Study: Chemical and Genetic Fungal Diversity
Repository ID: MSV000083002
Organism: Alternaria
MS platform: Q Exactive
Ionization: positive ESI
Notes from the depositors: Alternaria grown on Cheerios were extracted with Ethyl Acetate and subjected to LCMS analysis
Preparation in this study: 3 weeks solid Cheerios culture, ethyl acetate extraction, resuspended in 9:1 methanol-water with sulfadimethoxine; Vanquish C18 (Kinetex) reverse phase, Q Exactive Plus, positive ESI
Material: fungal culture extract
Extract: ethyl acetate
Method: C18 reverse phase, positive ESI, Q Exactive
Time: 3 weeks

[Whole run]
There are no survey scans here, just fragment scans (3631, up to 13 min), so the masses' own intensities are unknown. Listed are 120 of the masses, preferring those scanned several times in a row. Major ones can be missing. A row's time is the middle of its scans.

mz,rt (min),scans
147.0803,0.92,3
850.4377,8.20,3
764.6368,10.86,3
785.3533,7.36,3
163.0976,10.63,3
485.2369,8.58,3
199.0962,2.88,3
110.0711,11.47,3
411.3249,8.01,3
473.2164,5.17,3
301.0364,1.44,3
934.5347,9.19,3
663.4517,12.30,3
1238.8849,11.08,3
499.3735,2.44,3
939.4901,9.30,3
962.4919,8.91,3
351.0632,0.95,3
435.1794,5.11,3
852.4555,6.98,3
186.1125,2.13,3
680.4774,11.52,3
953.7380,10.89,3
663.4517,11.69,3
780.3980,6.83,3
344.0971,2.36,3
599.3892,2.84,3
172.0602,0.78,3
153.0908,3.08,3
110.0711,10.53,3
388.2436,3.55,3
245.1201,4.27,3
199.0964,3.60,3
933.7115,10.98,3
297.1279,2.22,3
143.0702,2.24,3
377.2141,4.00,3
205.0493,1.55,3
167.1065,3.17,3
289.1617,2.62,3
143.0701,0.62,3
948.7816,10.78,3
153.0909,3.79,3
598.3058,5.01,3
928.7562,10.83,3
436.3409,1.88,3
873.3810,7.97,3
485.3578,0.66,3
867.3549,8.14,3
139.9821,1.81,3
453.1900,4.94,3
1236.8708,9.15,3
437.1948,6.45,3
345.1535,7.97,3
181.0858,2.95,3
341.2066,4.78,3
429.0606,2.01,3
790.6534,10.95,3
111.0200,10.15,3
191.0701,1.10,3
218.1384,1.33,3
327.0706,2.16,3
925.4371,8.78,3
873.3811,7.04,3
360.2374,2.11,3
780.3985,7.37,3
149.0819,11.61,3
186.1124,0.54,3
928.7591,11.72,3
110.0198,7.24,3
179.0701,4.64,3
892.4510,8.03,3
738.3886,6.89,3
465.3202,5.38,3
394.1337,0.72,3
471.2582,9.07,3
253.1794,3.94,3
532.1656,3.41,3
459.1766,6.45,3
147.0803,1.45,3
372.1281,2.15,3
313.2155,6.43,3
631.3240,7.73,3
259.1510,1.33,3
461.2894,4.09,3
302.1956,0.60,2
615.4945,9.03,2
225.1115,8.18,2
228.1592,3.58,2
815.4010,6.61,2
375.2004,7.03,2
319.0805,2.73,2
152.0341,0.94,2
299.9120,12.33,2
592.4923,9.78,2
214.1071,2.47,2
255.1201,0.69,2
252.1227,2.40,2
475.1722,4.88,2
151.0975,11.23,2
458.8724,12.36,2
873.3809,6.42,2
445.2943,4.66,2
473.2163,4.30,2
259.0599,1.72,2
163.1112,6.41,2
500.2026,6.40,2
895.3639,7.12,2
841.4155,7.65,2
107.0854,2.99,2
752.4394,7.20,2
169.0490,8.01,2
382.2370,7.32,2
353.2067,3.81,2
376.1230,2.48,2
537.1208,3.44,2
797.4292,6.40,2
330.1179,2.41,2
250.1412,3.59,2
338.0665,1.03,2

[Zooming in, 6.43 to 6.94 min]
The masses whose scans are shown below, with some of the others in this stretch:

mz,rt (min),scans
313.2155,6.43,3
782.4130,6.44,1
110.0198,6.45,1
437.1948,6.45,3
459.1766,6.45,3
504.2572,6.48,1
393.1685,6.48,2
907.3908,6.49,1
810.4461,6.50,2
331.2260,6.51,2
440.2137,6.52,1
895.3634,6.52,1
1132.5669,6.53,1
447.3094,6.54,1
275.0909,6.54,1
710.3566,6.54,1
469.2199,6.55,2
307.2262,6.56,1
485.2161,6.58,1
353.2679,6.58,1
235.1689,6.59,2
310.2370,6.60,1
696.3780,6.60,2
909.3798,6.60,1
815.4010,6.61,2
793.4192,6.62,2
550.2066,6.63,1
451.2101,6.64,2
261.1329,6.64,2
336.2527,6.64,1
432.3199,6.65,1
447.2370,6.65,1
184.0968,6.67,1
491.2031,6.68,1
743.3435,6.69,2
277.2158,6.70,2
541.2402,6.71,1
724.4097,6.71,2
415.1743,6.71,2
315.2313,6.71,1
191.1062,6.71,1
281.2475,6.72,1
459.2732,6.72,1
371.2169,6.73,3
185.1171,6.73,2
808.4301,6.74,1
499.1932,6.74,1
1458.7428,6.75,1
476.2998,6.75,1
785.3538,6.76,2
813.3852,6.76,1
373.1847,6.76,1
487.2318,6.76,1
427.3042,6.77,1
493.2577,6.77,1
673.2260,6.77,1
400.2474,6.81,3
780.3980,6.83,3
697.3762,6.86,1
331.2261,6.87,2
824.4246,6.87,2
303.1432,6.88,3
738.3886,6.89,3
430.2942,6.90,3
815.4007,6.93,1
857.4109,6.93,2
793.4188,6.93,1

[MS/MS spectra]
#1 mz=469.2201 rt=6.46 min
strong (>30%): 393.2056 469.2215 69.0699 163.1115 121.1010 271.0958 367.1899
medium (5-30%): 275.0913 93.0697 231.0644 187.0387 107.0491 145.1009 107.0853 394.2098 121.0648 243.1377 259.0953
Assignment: Peaks explained: 393.2056 C25H29O4+, 163.1115 C11H15O+, 69.0699 C5H9+. Composition C27H33O7+; not identified further.

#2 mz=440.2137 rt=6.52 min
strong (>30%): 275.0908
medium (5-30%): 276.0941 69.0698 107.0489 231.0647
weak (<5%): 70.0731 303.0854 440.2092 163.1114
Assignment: Small ions: 107.0489 C7H7O+, 69.0698 C5H9+.

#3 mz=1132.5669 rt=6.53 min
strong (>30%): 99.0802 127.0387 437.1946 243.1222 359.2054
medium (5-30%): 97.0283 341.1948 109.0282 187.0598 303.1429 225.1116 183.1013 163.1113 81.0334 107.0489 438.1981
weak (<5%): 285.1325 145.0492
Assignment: Small ions: 163.1113 C11H15O+, 127.0387 C6H7O3+, 109.0282 C6H5O2+, 99.0802 C6H11O+, 97.0283 C5H5O2+.

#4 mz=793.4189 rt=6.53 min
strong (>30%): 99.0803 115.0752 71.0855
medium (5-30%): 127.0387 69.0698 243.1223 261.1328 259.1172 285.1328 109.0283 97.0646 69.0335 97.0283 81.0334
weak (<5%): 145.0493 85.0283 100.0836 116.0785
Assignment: Tentative composition C38H65O17+. Another ion of the same compound would help confirm this.

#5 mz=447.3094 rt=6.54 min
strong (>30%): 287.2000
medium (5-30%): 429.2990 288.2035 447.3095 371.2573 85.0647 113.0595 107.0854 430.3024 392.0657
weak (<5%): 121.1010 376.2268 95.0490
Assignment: Composition C27H43O5+; not identified further.

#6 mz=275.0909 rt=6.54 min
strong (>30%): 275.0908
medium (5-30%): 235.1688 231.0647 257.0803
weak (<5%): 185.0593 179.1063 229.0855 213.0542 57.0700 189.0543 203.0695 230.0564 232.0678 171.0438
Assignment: Mass differences fit H2O to 257.0803. Likely formula C15H14O5 ([M+H]+, ion C15H15O5+).

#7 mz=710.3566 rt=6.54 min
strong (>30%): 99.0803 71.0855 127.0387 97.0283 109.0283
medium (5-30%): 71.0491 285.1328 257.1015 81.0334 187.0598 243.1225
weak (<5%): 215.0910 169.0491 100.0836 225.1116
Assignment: Small ions: 127.0387 C6H7O3+, 109.0283 C6H5O2+, 99.0803 C6H11O+, 97.0283 C5H5O2+, 71.0855 C5H11+.

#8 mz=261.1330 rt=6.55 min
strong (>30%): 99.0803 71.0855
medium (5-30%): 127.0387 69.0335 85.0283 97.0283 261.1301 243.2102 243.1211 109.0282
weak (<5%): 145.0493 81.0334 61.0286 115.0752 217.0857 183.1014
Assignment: Composition C12H21O6+; not identified further.

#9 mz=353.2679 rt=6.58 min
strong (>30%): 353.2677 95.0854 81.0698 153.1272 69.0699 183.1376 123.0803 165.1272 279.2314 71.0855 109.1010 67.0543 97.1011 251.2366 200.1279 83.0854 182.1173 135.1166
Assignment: Tentatively the lipid MG 18:2;O (C21H38O5, [M+H-H2O]+).

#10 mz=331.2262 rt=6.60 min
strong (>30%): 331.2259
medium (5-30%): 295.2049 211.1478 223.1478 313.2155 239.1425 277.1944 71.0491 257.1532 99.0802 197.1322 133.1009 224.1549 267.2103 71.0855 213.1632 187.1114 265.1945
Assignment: Likely formula C21H30O3 ([M+H]+, ion C21H31O3+).

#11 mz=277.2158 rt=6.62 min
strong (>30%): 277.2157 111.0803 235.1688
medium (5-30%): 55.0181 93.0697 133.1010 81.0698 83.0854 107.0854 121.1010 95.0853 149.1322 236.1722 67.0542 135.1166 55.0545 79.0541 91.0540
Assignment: Composition C18H29O2+; not identified further.

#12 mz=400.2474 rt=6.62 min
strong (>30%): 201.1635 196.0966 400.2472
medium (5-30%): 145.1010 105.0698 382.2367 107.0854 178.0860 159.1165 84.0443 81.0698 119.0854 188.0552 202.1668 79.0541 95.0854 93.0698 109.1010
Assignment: Assigned ions: 382.2367 C24H32NO3+, 201.1635 C15H21+, 196.0966 C10H14NO3+, 145.1010 C11H13+, 107.0854 C8H11+, 105.0698 C8H9+. Putatively Altersetin (C24H33NO4, [M+H]+): CC=CC=CC1C=CC2CC(C)CCC2C1(C)C(O)=C1C(=O)C(C(C)O)N=C1O The spectrum does not separate it from CC=CC=CC1C=CC2CC(C)CCC2C1(C)C(=O)c1c(O)[nH]c(C(C)O)c1O.

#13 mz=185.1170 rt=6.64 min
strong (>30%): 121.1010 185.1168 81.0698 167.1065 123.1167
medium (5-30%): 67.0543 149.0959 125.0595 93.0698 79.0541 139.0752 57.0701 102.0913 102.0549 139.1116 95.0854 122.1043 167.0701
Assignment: Likely formula C10H16O3 ([M+H]+, ion C10H17O3+).

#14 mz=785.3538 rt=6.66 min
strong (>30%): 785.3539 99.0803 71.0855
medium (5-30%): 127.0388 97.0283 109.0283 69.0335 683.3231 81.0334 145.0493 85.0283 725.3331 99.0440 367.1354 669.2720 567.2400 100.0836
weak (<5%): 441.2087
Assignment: Mass differences fit C2H4O2 to 725.3331. Fragment formulas: 127.0388 C6H7O3+, 99.0803 C6H11O+, 97.0283 C5H5O2+, 71.0855 C5H11+. Likely formula C36H58O17 ([M+Na]+, ion C36H58NaO17+).

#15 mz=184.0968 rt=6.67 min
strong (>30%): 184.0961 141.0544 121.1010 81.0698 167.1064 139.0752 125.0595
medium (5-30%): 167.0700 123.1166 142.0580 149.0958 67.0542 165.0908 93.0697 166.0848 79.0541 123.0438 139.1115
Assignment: Composition C9H14NO3+; not identified further.

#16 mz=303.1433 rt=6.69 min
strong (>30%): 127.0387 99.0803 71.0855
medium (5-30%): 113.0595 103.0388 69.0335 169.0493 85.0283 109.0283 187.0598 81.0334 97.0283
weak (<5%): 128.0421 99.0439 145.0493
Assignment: Composition C14H23O7+; not identified further.

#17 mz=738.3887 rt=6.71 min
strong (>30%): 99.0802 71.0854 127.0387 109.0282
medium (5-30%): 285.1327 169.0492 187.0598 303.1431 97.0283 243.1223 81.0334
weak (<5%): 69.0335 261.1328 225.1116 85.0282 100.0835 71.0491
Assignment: Likely formula C34H56O16 ([M+NH4]+, ion C34H60NO16+). Class: Saccharolipids.

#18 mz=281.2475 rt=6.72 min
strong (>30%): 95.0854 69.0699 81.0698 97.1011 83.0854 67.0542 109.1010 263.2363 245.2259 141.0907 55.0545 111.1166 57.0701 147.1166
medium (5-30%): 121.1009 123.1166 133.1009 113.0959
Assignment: Composition C18H33O2+; not identified further.

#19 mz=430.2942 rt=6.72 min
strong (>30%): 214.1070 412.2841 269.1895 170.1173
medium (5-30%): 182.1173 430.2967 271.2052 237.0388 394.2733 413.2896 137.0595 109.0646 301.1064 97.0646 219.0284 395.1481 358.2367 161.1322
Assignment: Peaks explained: 412.2841 C26H38NO3+, 271.2052 C19H27O+, 269.1895 C19H25O+, 214.1070 C10H16NO4+, 182.1173 C10H16NO2+, 170.1173 C9H16NO2+. Composition C26H40NO4+; not identified further.

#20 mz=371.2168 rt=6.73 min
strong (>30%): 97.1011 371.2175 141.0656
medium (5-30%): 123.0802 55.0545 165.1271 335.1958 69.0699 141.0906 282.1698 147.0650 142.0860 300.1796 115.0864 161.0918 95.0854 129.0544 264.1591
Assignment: Mass differences fit 2 H2O to 335.1958. Formula candidates: C18H31N2O6+ 0.78. The first would be C18H30N2O6 as [M+H]+. Under C18H31N2O6+: assigned ions: 141.0656 C6H9N2O2+, 123.0802 C8H11O+, 97.1011 C7H13+.

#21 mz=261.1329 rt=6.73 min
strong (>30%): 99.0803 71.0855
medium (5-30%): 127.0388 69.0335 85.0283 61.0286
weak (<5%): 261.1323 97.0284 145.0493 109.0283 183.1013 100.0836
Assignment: Composition C12H21O6+; not identified further.

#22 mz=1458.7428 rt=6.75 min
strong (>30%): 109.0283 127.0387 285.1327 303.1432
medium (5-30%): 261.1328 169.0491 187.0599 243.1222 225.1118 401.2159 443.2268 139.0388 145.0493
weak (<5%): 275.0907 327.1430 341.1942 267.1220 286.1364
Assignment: Small ions: 145.0493 C6H9O4+, 139.0388 C7H7O3+, 127.0387 C6H7O3+, 109.0283 C6H5O2+.

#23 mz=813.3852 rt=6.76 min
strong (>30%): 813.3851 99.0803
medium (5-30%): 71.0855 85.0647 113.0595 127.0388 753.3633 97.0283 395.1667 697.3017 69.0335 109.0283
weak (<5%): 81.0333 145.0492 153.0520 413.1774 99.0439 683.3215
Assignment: Mass differences fit C2H4O2 to 753.3633. Likely formula C38H62O17 ([M+Na]+, ion C38H62NaO17+).

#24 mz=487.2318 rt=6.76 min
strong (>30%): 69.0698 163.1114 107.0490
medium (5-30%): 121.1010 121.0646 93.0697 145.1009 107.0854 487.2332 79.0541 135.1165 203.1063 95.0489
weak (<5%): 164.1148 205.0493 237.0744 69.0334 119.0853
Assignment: Peaks explained: 163.1114 C11H15O+, 107.0490 C7H7O+, 69.0698 C5H9+. Tentative composition C27H35O8+.

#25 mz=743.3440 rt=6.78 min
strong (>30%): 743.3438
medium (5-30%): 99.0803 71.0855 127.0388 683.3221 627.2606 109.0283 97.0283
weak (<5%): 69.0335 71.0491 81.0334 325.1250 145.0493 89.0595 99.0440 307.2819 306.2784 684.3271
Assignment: Peaks explained: 99.0803 C6H11O+, 71.0855 C5H11+. Likely formula C34H56O16 ([M+Na]+, ion C34H56NaO16+).

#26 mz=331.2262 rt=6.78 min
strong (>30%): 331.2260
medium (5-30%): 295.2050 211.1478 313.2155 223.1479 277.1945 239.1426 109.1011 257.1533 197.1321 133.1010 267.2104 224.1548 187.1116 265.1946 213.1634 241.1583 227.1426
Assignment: Likely formula C21H30O3 ([M+H]+, ion C21H31O3+).

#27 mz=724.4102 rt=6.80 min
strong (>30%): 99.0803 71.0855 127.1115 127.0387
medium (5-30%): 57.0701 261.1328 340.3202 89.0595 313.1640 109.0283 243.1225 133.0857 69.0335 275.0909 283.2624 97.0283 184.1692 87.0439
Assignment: Assigned ions: 261.1328 C12H21O6+, 127.1115 C8H15O+, 127.0387 C6H7O3+, 99.0803 C6H11O+, 71.0855 C5H11+, 57.0701 C4H9+. Tentative composition C34H62NO15+.

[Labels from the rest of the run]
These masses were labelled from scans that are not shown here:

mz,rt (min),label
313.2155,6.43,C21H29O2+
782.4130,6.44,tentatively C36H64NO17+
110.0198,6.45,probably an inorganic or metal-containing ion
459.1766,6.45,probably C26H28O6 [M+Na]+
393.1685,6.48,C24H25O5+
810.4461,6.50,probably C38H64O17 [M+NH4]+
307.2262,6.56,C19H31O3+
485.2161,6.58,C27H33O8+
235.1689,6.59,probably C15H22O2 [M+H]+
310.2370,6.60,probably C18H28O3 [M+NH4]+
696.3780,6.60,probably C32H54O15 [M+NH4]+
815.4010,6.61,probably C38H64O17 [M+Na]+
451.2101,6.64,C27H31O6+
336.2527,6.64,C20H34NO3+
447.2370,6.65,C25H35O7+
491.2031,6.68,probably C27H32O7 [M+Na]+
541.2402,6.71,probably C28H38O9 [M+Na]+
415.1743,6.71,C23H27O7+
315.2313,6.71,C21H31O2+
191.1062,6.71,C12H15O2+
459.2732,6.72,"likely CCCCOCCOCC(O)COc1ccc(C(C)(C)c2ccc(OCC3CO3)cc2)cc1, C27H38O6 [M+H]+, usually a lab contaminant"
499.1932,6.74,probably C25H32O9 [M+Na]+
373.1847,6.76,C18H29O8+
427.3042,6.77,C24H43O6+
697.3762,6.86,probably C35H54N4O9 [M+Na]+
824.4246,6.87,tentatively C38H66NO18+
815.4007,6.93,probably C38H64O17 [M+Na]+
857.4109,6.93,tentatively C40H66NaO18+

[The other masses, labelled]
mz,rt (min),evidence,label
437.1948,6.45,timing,probably [M+H]+ of the molecule that gives 459.1766 (C26H28O6)
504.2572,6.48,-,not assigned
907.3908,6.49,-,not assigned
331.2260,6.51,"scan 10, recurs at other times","probably C21H30O3 [M+H]+ (perhaps background, or a peak's tail)"
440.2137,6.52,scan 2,not assigned
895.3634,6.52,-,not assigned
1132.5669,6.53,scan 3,not assigned
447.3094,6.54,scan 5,C27H43O5+
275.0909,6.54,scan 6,probably C15H14O5 [M+H]+
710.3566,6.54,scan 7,not assigned
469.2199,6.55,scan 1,C27H33O7+
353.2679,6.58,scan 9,"tentatively MG 18:2;O, C21H38O5 [M+H-H2O]+"
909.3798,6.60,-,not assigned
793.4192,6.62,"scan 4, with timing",probably [M+H]+ of the molecule that gives 815.4010 (C38H64O17)
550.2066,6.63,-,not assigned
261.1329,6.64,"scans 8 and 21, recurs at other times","C12H21O6+ (perhaps background, or a peak's tail)"
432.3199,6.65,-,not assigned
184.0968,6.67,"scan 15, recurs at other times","C9H14NO3+ (perhaps background, or a peak's tail)"
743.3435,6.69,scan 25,probably C34H56O16 [M+Na]+
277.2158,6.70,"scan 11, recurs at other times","C18H29O2+ (perhaps background, or a peak's tail)"
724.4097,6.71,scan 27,tentatively C34H62NO15+
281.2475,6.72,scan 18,C18H33O2+
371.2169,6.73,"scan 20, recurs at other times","not assigned (perhaps background, or a peak's tail)"
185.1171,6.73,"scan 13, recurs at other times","probably C10H16O3 [M+H]+ (perhaps background, or a peak's tail)"
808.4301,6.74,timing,probably [M+NH4]+ of the molecule that gives 813.3852 (C38H62O17)
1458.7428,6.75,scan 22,not assigned
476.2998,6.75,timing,"probably [M+NH4]+ of the molecule that gives 459.2732 (C27H38O6), usually a lab contaminant"
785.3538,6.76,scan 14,probably C36H58O17 [M+Na]+
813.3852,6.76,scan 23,probably C38H62O17 [M+Na]+
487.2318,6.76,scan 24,tentatively C27H35O8+
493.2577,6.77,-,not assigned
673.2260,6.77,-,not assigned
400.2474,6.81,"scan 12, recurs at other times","putatively Altersetin or an isomer, C24H33NO4 [M+H]+ (perhaps background, or a peak's tail)"
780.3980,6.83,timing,probably [M+NH4]+ of the molecule that gives 785.3538 (C36H58O17)
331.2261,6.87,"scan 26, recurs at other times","probably C21H30O3 [M+H]+ (perhaps background, or a peak's tail)"
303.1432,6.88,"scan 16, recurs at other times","C14H23O7+ (perhaps background, or a peak's tail)"
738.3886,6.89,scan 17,probably C34H56O16 [M+NH4]+
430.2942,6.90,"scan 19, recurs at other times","C26H40NO4+ (perhaps background, or a peak's tail)"
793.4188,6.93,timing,probably [M+H]+ of the molecule that gives 815.4007 (C38H64O17)

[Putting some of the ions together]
- At 6.45 min, 2 masses probably come from one molecule, C26H28O6: 459.1766 [M+Na]+ and 437.1948 [M+H]+.
- At 6.61 min, 2 masses probably come from one molecule, C38H64O17: 815.4010 [M+Na]+ and 793.4192 [M+H]+.
- At 6.72 min, 2 masses probably come from one molecule, likely CCCCOCCOCC(O)COc1ccc(C(C)(C)c2ccc(OCC3CO3)cc2)cc1 (C27H38O6), usually a lab contaminant: 459.2732 [M+H]+ and 476.2998 [M+NH4]+.
- At 6.76 min, 2 masses probably come from one molecule, C36H58O17: 785.3538 [M+Na]+ and 780.3980 [M+NH4]+.
- At 6.76 min, 2 masses probably come from one molecule, C38H62O17: 813.3852 [M+Na]+ and 808.4301 [M+NH4]+.
- At 6.93 min, 2 masses probably come from one molecule, C38H64O17: 815.4007 [M+Na]+ and 793.4188 [M+H]+.